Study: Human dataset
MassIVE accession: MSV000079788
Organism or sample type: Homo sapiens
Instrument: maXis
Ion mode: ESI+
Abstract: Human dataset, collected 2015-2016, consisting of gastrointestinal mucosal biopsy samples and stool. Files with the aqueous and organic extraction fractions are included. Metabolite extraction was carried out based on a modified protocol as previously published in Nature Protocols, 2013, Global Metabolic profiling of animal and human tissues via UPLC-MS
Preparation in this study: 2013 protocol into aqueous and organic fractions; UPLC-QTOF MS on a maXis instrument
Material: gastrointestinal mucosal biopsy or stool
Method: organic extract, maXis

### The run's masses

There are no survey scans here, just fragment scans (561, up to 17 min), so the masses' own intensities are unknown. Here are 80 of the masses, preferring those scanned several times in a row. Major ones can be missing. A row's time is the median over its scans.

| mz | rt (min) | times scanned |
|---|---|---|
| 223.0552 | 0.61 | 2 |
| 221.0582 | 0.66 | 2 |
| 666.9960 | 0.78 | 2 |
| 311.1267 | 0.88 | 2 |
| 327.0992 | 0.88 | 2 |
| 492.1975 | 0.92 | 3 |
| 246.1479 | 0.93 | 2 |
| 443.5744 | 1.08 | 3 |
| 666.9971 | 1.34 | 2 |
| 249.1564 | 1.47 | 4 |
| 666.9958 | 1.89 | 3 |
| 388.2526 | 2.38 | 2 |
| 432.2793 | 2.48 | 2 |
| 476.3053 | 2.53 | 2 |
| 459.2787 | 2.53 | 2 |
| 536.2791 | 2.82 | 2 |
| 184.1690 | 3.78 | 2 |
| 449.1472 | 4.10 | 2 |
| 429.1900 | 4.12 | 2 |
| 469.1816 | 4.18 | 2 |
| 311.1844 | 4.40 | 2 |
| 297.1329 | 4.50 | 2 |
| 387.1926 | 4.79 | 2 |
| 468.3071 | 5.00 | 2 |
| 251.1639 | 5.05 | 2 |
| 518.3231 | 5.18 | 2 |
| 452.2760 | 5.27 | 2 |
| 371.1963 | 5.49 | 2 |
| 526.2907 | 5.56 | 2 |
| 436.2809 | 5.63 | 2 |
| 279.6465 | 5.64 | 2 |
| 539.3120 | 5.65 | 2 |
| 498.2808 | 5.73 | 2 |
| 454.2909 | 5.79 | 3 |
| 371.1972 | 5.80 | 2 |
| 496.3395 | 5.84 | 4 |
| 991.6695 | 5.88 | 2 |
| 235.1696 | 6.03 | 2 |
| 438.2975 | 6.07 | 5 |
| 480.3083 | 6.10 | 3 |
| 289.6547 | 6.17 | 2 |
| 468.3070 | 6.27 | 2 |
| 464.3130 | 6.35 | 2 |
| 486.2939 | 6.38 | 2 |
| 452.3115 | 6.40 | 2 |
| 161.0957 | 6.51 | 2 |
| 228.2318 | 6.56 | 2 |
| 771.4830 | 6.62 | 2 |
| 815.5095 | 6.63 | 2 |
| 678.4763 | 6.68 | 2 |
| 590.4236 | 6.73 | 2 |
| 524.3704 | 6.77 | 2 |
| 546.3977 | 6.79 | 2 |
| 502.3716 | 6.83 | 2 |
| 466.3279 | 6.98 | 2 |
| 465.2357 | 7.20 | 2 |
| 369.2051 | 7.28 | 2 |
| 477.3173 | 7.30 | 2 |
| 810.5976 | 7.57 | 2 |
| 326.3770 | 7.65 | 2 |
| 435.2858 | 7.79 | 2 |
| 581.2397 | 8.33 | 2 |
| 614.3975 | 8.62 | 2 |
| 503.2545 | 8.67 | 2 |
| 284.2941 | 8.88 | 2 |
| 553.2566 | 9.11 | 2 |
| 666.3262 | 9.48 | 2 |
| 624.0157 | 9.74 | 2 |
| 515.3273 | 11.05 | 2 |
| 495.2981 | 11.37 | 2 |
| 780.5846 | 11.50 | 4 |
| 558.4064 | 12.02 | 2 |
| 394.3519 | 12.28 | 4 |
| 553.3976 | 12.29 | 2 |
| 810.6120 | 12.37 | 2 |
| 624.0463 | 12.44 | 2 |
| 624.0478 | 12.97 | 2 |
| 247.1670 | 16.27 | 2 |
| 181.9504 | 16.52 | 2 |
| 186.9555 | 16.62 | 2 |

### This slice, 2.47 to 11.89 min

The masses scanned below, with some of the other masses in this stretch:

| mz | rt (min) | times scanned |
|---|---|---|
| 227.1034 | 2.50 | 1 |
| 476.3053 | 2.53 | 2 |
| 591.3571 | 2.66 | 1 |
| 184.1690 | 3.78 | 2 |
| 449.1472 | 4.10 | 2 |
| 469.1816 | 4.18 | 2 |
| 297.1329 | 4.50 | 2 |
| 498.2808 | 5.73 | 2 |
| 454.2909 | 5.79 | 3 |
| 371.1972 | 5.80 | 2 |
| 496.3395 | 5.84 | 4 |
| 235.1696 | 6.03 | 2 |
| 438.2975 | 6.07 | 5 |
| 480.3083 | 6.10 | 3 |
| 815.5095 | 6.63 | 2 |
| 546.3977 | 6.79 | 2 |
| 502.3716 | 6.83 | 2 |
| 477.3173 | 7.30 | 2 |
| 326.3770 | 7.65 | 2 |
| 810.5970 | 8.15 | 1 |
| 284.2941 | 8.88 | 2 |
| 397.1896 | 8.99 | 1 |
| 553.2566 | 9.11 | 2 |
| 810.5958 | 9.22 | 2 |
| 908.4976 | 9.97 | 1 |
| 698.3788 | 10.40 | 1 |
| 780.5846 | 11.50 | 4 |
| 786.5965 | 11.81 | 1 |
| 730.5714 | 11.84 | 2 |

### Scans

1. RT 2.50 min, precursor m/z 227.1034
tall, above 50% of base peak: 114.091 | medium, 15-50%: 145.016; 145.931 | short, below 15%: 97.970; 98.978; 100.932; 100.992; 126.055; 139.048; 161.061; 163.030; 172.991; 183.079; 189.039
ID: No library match. No formula scored well. Low-mass fragments fit 126.055 C6H8NO2+.

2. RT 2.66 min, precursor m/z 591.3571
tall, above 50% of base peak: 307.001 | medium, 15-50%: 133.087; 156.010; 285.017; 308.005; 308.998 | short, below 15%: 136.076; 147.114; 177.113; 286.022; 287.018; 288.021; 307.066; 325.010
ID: Best ion formula, uncertain: C26H55O14+. The call may need more than this one scan.

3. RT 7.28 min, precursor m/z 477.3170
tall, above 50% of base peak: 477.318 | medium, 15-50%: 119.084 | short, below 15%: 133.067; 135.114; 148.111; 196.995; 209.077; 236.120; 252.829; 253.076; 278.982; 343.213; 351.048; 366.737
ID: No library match. No formula scored well.

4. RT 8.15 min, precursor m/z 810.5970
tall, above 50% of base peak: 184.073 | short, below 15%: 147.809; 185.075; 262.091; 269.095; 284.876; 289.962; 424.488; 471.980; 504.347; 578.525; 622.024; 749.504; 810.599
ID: PC 38:4, C46H84NO8P, [M+H]+; phosphatidylcholine by its class-specific fragments.
Peak assignments: 184.073 = C5H15NO4P+; 810.599 = C46H85NO8P+ (precursor)

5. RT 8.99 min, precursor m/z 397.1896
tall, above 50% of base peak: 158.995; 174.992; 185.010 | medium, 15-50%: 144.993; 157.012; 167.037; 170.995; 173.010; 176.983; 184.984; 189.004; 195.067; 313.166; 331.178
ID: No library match. No formula scored well.

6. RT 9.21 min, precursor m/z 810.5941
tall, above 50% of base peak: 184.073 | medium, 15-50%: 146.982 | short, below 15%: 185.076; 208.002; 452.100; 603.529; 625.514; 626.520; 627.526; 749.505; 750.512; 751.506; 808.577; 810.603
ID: Ion C46H85NO8P+, likely [M+H]+ of C46H84NO8P; structure open. This scan alone may not settle the call.
Peak assignments: 184.073 = C5H15NO4P+; 626.520 = C37H73NO4P+; 810.603 = C46H85NO8P+ (precursor)

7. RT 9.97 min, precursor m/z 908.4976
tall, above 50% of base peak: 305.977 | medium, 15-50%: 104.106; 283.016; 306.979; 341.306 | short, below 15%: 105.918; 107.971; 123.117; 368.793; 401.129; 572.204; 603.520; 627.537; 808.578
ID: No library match. No formula scored well. Low-mass fragments fit 123.117 C9H15+, 104.106 C5H14NO+.

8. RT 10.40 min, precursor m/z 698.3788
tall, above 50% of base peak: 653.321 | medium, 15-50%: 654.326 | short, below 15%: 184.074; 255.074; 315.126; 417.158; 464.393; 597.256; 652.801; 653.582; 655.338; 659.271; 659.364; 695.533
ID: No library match. No formula scored well. Neutral losses: C2H7N to 653.321.

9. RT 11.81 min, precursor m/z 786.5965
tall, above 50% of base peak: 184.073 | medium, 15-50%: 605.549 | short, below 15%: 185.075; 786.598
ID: phosphatidylcholine; PC 36:2; C44H84NO8P; [M+H]+.
Peak assignments: 184.073 = C5H15NO4P+; 605.549 = C39H73O4+; 786.598 = C44H85NO8P+ (precursor)

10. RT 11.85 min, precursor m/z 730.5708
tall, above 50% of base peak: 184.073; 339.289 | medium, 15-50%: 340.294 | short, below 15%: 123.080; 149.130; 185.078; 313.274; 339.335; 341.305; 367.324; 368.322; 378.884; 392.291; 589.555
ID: Composition C41H81NO7P+; not identified further.
Peak assignments: 123.080 = C8H11O+; 184.073 = C5H15NO4P+; 313.274 = C19H37O3+; 339.289 = C21H39O3+; 341.305 = C21H41O3+; 589.555 = C39H73O3+

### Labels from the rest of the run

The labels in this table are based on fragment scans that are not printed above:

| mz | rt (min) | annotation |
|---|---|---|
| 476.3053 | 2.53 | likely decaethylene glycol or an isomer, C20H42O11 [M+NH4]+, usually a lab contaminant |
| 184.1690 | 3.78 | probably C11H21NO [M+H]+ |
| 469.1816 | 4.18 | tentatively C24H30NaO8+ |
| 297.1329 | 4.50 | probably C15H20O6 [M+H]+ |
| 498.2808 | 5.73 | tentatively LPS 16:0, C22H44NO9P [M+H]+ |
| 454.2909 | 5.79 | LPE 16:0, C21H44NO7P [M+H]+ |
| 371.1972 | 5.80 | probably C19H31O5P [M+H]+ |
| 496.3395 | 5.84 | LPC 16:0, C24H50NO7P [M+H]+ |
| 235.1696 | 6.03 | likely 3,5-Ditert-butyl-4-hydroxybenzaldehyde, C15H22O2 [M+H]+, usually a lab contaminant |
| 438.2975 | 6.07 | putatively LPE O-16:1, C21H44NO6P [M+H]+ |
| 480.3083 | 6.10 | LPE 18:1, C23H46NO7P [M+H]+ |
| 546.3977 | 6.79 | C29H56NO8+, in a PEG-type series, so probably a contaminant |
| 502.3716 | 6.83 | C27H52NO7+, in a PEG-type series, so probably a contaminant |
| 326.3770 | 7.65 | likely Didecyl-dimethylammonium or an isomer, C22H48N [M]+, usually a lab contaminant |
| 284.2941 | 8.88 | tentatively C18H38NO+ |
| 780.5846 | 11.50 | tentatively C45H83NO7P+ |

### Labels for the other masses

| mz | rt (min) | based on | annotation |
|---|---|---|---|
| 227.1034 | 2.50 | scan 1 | unassigned |
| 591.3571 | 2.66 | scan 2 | tentatively C26H55O14+ |
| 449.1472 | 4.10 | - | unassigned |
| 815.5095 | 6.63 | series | likely a PEG-type polymer or detergent, in a series with steps of C2H4O |
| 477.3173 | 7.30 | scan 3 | unassigned |
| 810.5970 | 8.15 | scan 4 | PC 38:4, C46H84NO8P [M+H]+ |
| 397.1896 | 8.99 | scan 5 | unassigned |
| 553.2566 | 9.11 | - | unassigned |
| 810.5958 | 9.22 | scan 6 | probably C46H84NO8P [M+H]+ |
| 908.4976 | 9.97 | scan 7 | unassigned |
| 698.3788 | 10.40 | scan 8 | unassigned |
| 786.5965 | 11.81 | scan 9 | PC 36:2, C44H84NO8P [M+H]+ |
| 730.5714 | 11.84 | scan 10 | C41H81NO7P+ |